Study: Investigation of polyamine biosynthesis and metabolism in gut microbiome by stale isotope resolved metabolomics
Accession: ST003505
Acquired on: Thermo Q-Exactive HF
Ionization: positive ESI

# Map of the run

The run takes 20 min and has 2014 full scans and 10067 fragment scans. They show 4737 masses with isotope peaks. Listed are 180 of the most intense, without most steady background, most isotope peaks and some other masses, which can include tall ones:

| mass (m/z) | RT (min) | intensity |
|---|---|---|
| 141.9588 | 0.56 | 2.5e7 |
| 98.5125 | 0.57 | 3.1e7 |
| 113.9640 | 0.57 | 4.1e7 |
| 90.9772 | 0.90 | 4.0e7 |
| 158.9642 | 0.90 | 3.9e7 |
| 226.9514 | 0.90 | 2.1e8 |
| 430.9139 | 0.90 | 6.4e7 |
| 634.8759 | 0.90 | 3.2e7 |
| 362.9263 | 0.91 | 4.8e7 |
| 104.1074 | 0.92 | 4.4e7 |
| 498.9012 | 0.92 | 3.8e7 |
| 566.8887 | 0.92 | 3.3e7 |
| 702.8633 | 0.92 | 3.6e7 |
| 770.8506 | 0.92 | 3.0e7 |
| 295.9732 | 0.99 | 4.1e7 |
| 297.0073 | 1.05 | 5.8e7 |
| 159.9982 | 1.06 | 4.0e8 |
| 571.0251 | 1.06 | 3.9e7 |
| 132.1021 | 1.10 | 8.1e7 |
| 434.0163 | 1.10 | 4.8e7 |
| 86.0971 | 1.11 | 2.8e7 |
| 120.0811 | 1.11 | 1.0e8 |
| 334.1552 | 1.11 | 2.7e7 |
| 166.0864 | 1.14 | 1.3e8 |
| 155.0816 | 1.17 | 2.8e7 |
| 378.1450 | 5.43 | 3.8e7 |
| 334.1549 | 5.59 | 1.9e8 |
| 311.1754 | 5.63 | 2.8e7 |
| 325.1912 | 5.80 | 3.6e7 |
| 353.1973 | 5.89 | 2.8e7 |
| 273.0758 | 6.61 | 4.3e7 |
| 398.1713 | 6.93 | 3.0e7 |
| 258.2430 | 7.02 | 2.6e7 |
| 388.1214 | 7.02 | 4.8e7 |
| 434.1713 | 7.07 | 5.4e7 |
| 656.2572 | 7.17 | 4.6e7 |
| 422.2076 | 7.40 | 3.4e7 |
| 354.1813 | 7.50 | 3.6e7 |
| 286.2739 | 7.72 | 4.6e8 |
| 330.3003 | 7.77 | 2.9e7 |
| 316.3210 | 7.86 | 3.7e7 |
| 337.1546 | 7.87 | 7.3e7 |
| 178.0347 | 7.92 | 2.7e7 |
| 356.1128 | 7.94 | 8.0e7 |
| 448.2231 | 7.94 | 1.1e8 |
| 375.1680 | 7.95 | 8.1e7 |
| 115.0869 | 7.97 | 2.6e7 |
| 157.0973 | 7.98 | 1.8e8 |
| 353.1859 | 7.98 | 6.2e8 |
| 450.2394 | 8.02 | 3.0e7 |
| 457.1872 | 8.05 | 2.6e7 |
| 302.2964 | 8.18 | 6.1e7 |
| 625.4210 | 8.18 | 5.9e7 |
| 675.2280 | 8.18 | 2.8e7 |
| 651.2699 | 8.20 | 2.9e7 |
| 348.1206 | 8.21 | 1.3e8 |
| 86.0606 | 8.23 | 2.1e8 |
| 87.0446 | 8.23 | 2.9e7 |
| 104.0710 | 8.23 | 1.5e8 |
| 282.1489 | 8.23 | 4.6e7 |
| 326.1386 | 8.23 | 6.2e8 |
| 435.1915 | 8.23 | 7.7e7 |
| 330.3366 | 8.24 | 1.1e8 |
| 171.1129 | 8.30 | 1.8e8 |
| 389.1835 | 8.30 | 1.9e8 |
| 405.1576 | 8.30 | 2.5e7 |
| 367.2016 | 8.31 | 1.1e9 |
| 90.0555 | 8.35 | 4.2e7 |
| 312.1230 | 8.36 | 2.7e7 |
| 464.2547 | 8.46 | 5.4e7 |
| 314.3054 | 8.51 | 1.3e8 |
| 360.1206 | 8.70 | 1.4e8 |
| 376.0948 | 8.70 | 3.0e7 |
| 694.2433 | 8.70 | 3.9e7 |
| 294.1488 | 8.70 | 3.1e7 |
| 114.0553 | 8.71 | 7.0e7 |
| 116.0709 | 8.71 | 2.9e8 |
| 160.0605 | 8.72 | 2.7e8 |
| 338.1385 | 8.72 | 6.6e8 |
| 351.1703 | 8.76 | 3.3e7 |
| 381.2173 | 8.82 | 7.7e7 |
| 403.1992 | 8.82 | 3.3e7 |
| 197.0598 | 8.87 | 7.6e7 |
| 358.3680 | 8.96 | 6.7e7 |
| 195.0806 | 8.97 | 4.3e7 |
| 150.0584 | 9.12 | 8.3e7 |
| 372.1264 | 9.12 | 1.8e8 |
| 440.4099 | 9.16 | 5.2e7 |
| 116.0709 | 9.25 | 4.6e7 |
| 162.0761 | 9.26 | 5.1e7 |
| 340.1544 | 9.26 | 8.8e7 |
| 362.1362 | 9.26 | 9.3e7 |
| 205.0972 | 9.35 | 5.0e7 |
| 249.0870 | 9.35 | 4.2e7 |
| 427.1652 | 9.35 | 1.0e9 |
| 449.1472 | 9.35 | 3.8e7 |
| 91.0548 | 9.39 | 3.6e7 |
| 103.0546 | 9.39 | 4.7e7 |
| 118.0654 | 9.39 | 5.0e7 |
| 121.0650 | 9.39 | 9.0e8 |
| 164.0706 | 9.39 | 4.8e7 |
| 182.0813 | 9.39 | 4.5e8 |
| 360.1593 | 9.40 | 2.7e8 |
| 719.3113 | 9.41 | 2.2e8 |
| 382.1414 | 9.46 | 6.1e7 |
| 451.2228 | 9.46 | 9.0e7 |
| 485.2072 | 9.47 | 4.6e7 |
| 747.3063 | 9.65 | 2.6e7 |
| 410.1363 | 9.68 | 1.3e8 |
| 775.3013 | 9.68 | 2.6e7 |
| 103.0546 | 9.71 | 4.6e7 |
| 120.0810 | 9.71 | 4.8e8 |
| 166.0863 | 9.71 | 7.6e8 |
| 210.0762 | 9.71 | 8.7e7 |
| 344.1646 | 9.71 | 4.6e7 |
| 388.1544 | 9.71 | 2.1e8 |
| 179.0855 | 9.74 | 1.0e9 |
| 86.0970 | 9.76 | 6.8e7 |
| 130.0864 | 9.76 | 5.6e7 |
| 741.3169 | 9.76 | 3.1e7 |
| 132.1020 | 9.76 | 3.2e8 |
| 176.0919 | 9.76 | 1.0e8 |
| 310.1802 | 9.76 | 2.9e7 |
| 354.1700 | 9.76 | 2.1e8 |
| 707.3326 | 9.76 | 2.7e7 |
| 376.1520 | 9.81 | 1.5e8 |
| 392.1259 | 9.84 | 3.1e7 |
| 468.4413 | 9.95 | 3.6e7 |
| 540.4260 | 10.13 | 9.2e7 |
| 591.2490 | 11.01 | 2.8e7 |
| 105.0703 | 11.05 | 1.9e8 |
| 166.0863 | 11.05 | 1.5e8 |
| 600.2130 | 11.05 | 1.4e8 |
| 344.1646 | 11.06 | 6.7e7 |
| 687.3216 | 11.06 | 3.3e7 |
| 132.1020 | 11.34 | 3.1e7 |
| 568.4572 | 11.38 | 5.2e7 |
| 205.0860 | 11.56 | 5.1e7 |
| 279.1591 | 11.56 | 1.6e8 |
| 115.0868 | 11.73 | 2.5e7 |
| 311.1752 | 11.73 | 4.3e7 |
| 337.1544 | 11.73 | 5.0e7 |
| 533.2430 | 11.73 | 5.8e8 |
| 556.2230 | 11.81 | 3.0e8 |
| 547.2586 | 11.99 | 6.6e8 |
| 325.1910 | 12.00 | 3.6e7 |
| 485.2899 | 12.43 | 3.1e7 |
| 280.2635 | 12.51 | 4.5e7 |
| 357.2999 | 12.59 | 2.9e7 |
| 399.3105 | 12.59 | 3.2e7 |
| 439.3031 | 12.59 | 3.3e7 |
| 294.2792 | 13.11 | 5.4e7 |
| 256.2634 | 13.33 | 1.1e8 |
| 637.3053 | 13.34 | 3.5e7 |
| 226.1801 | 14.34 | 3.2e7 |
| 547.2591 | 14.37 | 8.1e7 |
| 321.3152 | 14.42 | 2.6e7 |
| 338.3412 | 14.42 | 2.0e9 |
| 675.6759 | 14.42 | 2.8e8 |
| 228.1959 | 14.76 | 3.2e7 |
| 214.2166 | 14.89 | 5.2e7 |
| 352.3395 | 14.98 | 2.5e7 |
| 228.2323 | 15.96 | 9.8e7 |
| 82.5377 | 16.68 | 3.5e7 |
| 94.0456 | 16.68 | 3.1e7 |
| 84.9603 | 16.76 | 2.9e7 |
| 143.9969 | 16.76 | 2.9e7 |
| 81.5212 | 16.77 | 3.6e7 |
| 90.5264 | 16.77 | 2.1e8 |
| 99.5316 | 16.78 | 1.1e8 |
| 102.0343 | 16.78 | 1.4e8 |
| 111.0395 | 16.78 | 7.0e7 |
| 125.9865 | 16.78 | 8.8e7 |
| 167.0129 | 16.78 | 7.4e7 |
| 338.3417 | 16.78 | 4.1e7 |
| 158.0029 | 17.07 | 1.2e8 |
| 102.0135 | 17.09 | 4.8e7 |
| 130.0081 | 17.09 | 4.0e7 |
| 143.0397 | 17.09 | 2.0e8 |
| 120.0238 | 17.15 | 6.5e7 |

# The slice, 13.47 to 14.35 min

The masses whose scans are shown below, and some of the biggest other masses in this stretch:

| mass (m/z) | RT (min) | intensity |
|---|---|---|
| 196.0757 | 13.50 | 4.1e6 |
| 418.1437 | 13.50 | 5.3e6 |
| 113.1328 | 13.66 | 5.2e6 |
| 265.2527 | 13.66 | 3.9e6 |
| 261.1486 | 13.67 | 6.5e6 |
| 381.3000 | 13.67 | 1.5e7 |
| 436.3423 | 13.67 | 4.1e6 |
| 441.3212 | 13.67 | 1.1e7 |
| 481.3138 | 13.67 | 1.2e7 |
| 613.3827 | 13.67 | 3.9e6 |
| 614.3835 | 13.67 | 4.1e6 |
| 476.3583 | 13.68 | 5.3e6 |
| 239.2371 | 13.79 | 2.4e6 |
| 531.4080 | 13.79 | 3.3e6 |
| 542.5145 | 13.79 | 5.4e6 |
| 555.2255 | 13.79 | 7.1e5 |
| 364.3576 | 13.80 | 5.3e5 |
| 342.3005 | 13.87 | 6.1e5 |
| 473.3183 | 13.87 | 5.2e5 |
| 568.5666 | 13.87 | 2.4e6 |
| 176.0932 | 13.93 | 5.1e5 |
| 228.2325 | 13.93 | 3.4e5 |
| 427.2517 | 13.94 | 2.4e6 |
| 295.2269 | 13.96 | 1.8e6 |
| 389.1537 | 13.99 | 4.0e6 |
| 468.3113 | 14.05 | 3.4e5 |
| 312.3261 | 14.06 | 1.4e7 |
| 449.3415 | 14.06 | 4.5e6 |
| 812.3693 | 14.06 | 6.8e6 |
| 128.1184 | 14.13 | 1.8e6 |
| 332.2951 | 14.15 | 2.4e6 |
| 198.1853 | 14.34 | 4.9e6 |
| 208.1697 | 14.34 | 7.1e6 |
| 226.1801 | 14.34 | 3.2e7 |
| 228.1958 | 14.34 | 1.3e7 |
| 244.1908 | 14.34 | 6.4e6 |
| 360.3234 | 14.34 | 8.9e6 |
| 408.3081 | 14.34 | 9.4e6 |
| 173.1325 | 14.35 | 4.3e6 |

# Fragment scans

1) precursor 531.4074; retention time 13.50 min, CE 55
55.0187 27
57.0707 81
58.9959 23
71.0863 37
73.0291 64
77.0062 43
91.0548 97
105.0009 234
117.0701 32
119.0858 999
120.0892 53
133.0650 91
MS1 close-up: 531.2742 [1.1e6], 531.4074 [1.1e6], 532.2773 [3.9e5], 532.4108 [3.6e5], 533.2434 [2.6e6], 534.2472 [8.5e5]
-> Tentatively Didodecyl 3,3'-sulphinylbispropionate, CCCCCCCCCCCCOC(=O)CC[S+]([O-])CCC(=O)OCCCCCCCCCCCC or a related isomer (C30H58O5S, [M+H]+).
Peaks: 57.0707: C4H9+; 73.0291: C3H5O2+; 77.0062: C2H5OS+; 91.0548: C7H7+; 105.0009: C3H5O2S+; 119.0858: C9H11+; 133.0650: C9H9O+

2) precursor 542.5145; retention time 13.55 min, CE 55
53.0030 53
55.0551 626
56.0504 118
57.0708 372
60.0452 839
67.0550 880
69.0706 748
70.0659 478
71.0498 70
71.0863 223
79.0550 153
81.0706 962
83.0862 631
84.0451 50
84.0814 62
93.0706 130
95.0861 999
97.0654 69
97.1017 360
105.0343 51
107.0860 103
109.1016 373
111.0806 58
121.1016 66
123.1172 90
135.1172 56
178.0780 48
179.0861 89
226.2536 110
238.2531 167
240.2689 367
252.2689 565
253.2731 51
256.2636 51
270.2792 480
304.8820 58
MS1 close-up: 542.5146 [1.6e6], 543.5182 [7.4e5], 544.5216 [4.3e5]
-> C33H68NO4+; most likely C33H67NO4 as [M+H]+. No structure assigned. Class: Sphingolipids.
Peaks: 53.0030: C3HO+; 55.0551: C4H7+; 56.0504: C3H6N+; 57.0708: C4H9+; 60.0452: C2H6NO+; 67.0550: C5H7+; 69.0706: C5H9+; 70.0659: C4H8N+; 71.0498: C4H7O+; 71.0863: C5H11+; 79.0550: C6H7+; 81.0706: C6H9+; 83.0862: C6H11+; 84.0451: C4H6NO+; 84.0814: C5H10N+; 93.0706: C7H9+; 95.0861: C7H11+; 97.0654: C6H9O+; 97.1017: C7H13+; 105.0343: C7H5O+; 107.0860: C8H11+; 109.1016: C8H13+; 111.0806: C7H11O+; 121.1016: C9H13+; 123.1172: C9H15+; 135.1172: C10H15+; 226.2536: C15H32N+; 238.2531: C16H32N+; 240.2689: C16H34N+; 252.2689: C17H34N+

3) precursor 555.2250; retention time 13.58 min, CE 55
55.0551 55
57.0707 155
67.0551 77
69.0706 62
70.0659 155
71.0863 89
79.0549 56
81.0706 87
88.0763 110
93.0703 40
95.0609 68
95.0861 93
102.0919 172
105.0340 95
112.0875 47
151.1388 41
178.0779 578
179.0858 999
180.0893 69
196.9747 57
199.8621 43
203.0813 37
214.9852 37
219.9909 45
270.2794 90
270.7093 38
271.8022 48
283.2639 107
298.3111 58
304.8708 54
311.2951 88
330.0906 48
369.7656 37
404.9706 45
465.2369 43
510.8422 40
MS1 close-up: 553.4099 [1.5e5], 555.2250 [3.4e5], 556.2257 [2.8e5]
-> Fragments with one fitting formula: 102.0919 C5H12NO+, 95.0861 C7H11+, 95.0609 C5H7N2+, 88.0763 C4H10NO+, 81.0706 C6H9+, 79.0549 C6H7+, 71.0863 C5H11+, 70.0659 C4H8N+, 69.0706 C5H9+, 67.0551 C5H7+.

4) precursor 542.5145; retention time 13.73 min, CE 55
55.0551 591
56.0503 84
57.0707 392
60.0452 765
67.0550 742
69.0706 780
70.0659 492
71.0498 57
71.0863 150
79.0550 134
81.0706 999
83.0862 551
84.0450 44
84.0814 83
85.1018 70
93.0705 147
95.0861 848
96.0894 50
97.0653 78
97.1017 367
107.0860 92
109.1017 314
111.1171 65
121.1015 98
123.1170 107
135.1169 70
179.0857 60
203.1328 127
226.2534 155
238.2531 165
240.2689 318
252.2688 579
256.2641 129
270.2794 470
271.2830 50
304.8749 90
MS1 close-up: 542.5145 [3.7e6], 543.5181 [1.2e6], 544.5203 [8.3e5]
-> C33H68NO4+; most likely C33H67NO4 as [M+H]+. No structure assigned. Class: Sphingolipids.
Peaks: 55.0551: C4H7+; 56.0503: C3H6N+; 57.0707: C4H9+; 60.0452: C2H6NO+; 67.0550: C5H7+; 69.0706: C5H9+; 70.0659: C4H8N+; 71.0498: C4H7O+; 71.0863: C5H11+; 79.0550: C6H7+; 81.0706: C6H9+; 83.0862: C6H11+; 84.0450: C4H6NO+; 84.0814: C5H10N+; 85.1018: C6H13+; 93.0705: C7H9+; 95.0861: C7H11+; 97.0653: C6H9O+; 97.1017: C7H13+; 107.0860: C8H11+; 109.1017: C8H13+; 111.1171: C8H15+; 121.1015: C9H13+; 123.1170: C9H15+; 135.1169: C10H15+; 226.2534: C15H32N+; 240.2689: C16H34N+; 256.2641: C16H34NO+

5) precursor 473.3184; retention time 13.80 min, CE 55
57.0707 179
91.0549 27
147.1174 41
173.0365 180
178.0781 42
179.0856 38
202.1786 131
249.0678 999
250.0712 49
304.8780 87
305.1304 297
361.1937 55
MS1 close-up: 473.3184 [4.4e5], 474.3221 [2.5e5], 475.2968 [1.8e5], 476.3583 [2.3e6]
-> C29H46O3P+; most likely C29H45O3P as [M+H]+. No structure assigned. Class: Benzene and substituted derivatives.
Peaks: 57.0707: C4H9+; 147.1174: C11H15+; 173.0365: C7H10O3P+; 249.0678: C13H14O3P+; 361.1937: C21H30O3P+ loss of C8H16
Possible structures for C29H45O3P [M+H]+ (probability): CC(C)(C)c1ccc(OP(C)(=O)Oc2ccc(C(C)(C)C)cc2C(C)(C)C)c(C(C)(C)C)c1, p=26%; bis(2,4-ditert-butylphenyl) methyl phosphite, COP(Oc1ccc(C(C)(C)C)cc1C(C)(C)C)Oc1ccc(C(C)(C)C)cc1C(C)(C)C, p=17%; Cc1cc(C(C)(C)C)c(OP(O)Oc2ccc(C(C)(C)C)cc2C(C)(C)C)c(C(C)(C)C)c1, p=5%; other, p=52%

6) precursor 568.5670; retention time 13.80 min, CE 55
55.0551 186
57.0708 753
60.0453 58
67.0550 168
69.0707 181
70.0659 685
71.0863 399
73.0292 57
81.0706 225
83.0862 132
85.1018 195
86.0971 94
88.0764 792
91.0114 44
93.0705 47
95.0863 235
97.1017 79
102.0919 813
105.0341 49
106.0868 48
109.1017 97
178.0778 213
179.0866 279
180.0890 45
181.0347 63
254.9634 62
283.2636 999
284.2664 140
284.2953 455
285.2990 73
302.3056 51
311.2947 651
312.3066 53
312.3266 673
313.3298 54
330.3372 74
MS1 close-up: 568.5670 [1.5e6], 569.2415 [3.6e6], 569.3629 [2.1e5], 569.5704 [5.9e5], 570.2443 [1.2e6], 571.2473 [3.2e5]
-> Ion formula C36H74NO3+; adduct and structure open.
Peaks: 55.0551: C4H7+; 57.0708: C4H9+; 67.0550: C5H7+; 69.0707: C5H9+; 71.0863: C5H11+; 73.0292: C3H5O2+; 81.0706: C6H9+; 83.0862: C6H11+; 85.1018: C6H13+; 93.0705: C7H9+; 95.0863: C7H11+; 97.1017: C7H13+; 109.1017: C8H13+; 283.2636: C18H35O2+; 284.2953: C18H38NO+; 312.3266: C20H42NO+; 330.3372: C20H44NO2+

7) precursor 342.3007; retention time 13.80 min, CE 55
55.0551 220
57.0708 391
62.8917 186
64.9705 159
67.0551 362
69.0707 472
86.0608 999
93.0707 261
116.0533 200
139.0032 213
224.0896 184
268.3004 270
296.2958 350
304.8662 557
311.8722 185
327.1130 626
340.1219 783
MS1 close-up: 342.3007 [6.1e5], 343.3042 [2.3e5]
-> Ion formula C20H40NO3+; adduct and structure open.
Peaks: 55.0551: C4H7+; 57.0708: C4H9+; 67.0551: C5H7+; 69.0707: C5H9+; 86.0608: C4H8NO+; 93.0707: C7H9+; 268.3004: C18H38N+ loss of C2H2O3; 296.2958: C19H38NO+ loss of CH2O2
Possible structures for C20H39NO3 [M+H]+ (probability): N-octadecanoyl-glycine, CCCCCCCCCCCCCCCCCC(=O)NCC(=O)O, p=7%; tetradecyl 4-acetamidobutanoate, CCCCCCCCCCCCCCOC(=O)CCCNC(C)=O, p=5%; other, p=88%

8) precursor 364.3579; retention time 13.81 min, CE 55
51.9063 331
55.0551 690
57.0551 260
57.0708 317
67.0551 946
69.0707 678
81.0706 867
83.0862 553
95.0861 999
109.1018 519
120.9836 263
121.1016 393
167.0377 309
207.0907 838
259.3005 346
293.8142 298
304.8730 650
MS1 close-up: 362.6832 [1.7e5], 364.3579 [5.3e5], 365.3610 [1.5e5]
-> Ion formula C24H46NO+; adduct and structure open.
Peaks: 55.0551: C4H7+; 57.0708: C4H9+; 67.0551: C5H7+; 69.0707: C5H9+; 81.0706: C6H9+; 83.0862: C6H11+; 95.0861: C7H11+; 109.1018: C8H13+; 121.1016: C9H13+

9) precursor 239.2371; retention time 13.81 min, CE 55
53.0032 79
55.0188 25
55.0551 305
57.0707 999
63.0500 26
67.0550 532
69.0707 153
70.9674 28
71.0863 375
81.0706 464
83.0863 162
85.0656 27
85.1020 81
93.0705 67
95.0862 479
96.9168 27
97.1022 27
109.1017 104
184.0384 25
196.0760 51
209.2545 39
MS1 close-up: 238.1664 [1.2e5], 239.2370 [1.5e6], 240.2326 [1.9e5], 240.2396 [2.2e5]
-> Ion formula C16H31O+; adduct and structure open. Class: Fatty Acyls.
Peaks: 55.0551: C4H7+ loss of C12H24O; 57.0707: C4H9+ loss of C12H22O; 67.0550: C5H7+ loss of C11H24O; 69.0707: C5H9+ loss of C11H22O; 71.0863: C5H11+ loss of C11H20O; 81.0706: C6H9+ loss of C10H22O; 83.0863: C6H11+ loss of C10H20O; 85.1020: C6H13+ loss of C10H18O; 93.0705: C7H9+; 95.0862: C7H11+ loss of C9H20O; 109.1017: C8H13+ loss of C8H18O

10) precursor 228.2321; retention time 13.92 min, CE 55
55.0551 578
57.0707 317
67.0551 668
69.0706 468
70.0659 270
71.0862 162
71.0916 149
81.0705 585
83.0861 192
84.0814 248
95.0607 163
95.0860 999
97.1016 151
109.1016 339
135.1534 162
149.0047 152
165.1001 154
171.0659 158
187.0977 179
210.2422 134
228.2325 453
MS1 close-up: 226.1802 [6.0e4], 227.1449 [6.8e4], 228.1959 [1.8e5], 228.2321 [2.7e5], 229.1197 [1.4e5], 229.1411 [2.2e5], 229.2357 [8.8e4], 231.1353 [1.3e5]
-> C14H30NO+; most likely C14H29NO as [M+H]+. No structure assigned.
Peaks: 55.0551: C4H7+ loss of C10H23NO; 57.0707: C4H9+ loss of C10H21NO; 67.0551: C5H7+; 69.0706: C5H9+ loss of C9H21NO; 70.0659: C4H8N+ loss of C10H22O; 71.0862: C5H11+ loss of C9H19NO; 81.0705: C6H9+; 83.0861: C6H11+ loss of C8H19NO; 84.0814: C5H10N+ loss of C9H20O; 95.0860: C7H11+; 97.1016: C7H13+ loss of C7H17NO; 109.1016: C8H13+; 228.2325: C14H30NO+ (precursor)

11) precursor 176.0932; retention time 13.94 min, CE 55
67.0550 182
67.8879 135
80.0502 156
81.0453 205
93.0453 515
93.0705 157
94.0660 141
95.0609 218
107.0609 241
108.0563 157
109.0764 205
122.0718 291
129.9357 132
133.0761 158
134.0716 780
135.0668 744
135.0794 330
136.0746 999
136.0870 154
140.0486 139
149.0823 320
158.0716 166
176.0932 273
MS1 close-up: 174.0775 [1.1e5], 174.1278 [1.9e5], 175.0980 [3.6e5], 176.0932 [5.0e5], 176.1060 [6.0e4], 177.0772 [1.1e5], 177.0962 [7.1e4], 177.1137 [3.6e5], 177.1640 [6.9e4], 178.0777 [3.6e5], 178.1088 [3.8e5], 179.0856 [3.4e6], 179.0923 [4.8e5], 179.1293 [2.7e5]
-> Ion formula C8H10N5+; adduct and structure open.
Peaks: 67.0550: C5H7+ loss of C3H3N5; 80.0502: C5H6N+ loss of C3H4N4; 81.0453: C4H5N2+ loss of C4H5N3; 93.0453: C5H5N2+ loss of C3H5N3; 94.0660: C6H8N+ loss of C2H2N4; 95.0609: C5H7N2+ loss of C3H3N3; 107.0609: C6H7N2+ loss of C2H3N3; 108.0563: C5H6N3+ loss of C3H4N2; 109.0764: C6H9N2+ loss of C2HN3; 122.0718: C6H8N3+ loss of C2H2N2; 134.0716: C7H8N3+ loss of CH2N2; 135.0668: C6H7N4+ loss of C2H3N; 135.0794: C7H9N3+•; 136.0746: C6H8N4+•; 136.0870: C7H10N3+ loss of CN2; 149.0823: C7H9N4+ loss of HCN; 176.0932: C8H10N5+ (precursor)

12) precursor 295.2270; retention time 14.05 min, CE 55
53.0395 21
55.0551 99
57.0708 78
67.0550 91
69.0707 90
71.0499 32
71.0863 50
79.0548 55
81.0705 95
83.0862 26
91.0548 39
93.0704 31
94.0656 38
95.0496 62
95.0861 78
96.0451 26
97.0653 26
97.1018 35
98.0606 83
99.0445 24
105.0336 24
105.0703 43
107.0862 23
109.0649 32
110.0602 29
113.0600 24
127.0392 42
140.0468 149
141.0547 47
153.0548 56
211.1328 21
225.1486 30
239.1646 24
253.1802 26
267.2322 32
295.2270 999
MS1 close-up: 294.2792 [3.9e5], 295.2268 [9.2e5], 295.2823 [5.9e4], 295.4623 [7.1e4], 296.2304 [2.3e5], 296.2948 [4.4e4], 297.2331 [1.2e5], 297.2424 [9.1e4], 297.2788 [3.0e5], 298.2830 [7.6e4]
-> C18H31O3+; most likely C18H30O3 as [M+H]+. No structure assigned.
Peaks: 53.0395: C4H5+; 55.0551: C4H7+; 57.0708: C4H9+; 67.0550: C5H7+; 69.0707: C5H9+; 71.0499: C4H7O+; 71.0863: C5H11+; 79.0548: C6H7+; 81.0705: C6H9+; 83.0862: C6H11+; 91.0548: C7H7+; 93.0704: C7H9+; 95.0496: C6H7O+; 95.0861: C7H11+; 97.0653: C6H9O+ loss of C12H22O2; 97.1018: C7H13+ loss of C11H18O3; 99.0445: C5H7O2+ loss of C13H24O; 105.0336: C7H5O+; 105.0703: C8H9+ loss of C10H22O3; 107.0862: C8H11+ loss of C10H20O3; 109.0649: C7H9O+ loss of C11H22O2; 113.0600: C6H9O2+ loss of C12H22O; 127.0392: C6H7O3+ loss of C12H24; 140.0468: C7H8O3+•; 141.0547: C7H9O3+ loss of C11H22; 153.0548: C8H9O3+ loss of C10H22; 239.1646: C14H23O3+ loss of C4H8; 253.1802: C15H25O3+ loss of C3H6; 267.2322: C17H31O2+ loss of CO; 295.2270: C18H31O3+ (precursor)
Possible structures for C18H30O3 [M+H]+ (probability): CCCCCCCCCCCCc1cc(OC)cc(=O)o1 (in silico), p=8%; 4-hydroxy-6-(11-methyldodecyl)-pyran-2-one, CC(C)CCCCCCCCCCc1cc(O)cc(=O)o1, p=4%; other, p=88%

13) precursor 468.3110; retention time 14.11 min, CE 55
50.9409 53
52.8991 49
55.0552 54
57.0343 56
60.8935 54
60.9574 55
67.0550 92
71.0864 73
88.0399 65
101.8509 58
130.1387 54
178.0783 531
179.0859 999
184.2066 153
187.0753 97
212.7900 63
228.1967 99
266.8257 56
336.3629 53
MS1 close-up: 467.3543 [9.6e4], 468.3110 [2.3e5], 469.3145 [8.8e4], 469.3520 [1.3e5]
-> Ion formula C29H42NO4+; adduct and structure open.
Peaks: 55.0552: C4H7+; 57.0343: C3H5O+; 67.0550: C5H7+; 71.0864: C5H11+; 88.0399: C3H6NO2+; 178.0783: C14H10+•; 179.0859: C14H11+; 184.2066: C12H26N+; 228.1967: C13H26NO2+

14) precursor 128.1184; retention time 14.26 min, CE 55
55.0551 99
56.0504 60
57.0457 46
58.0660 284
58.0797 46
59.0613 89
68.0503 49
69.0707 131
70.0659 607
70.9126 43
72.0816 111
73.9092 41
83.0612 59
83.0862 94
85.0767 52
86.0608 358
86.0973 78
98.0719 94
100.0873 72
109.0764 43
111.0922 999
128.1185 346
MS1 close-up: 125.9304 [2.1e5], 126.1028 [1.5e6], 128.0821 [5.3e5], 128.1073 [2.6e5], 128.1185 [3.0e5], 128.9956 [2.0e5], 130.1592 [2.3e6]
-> Ion formula C6H14N3+; adduct and structure open.
Peaks: 55.0551: C4H7+ loss of C2H7N3; 56.0504: C3H6N+ loss of C3H8N2; 57.0457: C2H5N2+ loss of C4H9N; 58.0660: C3H8N+ loss of C3H6N2; 59.0613: C2H7N2+ loss of C4H7N; 68.0503: C4H6N+ loss of C2H8N2; 69.0707: C5H9+ loss of CH5N3; 70.0659: C4H8N+ loss of C2H6N2; 72.0816: C4H10N+ loss of C2H4N2; 83.0612: C4H7N2+ loss of C2H7N; 85.0767: C4H9N2+ loss of C2H5N; 86.0973: C5H12N+ loss of CH2N2; 98.0719: C4H8N3+ loss of C2H6; 100.0873: C4H10N3+ loss of C2H4; 111.0922: C6H11N2+ loss of NH3; 128.1185: C6H14N3+ (precursor)
Possible structures for C6H13N3 [M+H]+ (probability): 3-(3-aminopropylamino)propanenitrile, N#CCCNCCCN, p=5%; (2-methyl-1,4,5,6-tetrahydropyrimidin-6-yl)methanamine, CC1=NCCC(CN)N1, p=5%; other, p=90%

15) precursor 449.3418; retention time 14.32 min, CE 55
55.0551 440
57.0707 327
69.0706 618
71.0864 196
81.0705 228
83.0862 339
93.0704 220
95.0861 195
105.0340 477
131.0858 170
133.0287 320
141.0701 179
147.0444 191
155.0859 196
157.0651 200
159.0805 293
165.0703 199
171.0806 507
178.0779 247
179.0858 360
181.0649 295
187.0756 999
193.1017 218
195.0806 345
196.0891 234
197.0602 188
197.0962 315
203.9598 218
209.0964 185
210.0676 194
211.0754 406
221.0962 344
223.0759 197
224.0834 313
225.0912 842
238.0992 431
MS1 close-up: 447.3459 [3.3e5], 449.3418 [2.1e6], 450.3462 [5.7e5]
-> C31H45O2+; most likely C31H44O2 as [M+H]+. No structure assigned. Class: Prenol lipids.
Peaks: 55.0551: C4H7+; 57.0707: C4H9+; 69.0706: C5H9+; 71.0864: C5H11+; 81.0705: C6H9+; 83.0862: C6H11+; 93.0704: C7H9+; 95.0861: C7H11+; 105.0340: C7H5O+; 131.0858: C10H11+; 133.0287: C8H5O2+; 141.0701: C11H9+; 147.0444: C9H7O2+; 155.0859: C12H11+; 157.0651: C11H9O+; 159.0805: C11H11O+; 165.0703: C13H9+; 171.0806: C12H11O+; 178.0779: C14H10+•; 179.0858: C14H11+; 181.0649: C13H9O+; 187.0756: C12H11O2+; 193.1017: C15H13+; 195.0806: C14H11O+; 196.0891: C14H12O+•; 197.0602: C13H9O2+; 197.0962: C14H13O+; 209.0964: C15H13O+; 211.0754: C14H11O2+; 221.0962: C16H13O+; 223.0759: C15H11O2+; 224.0834: C15H12O2+•; 225.0912: C15H13O2+; 238.0992: C16H14O2+•
Possible structures for C31H44O2 [M+H]+ (probability): CC(=CCC1=C(C)C(=O)c2ccccc2C1=O)CCC=C(C)CCCC(C)CCCC(C)C, p=34%; C#CC(C)(CCCC(C)CCCC(C)CCCC(C)C)C1=C(C)C(=O)c2ccccc2C1=O, p=4%; other, p=62%

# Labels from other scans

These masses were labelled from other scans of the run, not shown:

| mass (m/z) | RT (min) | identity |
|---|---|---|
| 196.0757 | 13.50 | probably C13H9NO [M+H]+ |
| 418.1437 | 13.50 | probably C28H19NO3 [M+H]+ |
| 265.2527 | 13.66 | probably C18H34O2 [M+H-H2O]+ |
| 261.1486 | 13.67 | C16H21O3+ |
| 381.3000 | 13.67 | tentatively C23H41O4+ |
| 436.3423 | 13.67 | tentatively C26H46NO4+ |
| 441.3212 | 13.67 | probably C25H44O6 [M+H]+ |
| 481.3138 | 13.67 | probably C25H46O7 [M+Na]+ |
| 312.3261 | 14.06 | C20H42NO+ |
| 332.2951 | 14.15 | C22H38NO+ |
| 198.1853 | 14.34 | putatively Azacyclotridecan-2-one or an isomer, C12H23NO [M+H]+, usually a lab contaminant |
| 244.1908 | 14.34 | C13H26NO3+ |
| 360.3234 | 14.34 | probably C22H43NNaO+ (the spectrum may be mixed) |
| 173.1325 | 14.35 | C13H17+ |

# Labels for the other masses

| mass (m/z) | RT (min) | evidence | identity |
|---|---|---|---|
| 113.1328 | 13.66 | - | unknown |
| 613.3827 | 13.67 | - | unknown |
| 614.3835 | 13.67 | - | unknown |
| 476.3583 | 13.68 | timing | probably [M+NH4]+ of the molecule that gives 481.3138 (C25H46O7) |
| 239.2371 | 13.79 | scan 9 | C16H31O+ |
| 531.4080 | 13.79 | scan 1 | tentatively Didodecyl 3,3'-sulphinylbispropionate or an isomer, C30H58O5S [M+H]+, usually a lab contaminant |
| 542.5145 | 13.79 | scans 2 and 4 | probably C33H67NO4 [M+H]+ |
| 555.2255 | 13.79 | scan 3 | unknown |
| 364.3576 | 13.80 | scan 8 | C24H46NO+ |
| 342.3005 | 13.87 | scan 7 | C20H40NO3+ |
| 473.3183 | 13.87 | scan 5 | probably C29H45O3P [M+H]+ |
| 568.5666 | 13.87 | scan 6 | C36H74NO3+ |
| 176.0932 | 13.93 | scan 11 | C8H10N5+ |
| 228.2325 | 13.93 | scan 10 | probably C14H29NO [M+H]+ |
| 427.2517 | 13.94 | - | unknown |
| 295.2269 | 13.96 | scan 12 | probably C18H30O3 [M+H]+ |
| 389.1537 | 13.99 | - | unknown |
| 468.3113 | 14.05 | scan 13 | C29H42NO4+ |
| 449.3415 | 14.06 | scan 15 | probably C31H44O2 [M+H]+ |
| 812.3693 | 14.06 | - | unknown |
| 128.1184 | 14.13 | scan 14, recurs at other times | C6H14N3+ (perhaps background, or a peak's tail) |
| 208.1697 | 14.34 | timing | probably [M+H-2H2O]+ of the molecule that gives 244.1908 (C13H25NO3) |
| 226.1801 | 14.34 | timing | probably [M+H-H2O]+ of the molecule that gives 244.1908 (C13H25NO3) |
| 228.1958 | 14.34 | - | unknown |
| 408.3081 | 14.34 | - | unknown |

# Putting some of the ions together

- At 13.67 min, 2 masses probably come from one molecule, C25H46O7: 481.3138 [M+Na]+ and 476.3583 [M+NH4]+.
- At 14.34 min, 3 masses probably come from one molecule, C13H25NO3: 244.1908 [M+H]+, 226.1801 [M+H-H2O]+ and 208.1697 [M+H-2H2O]+.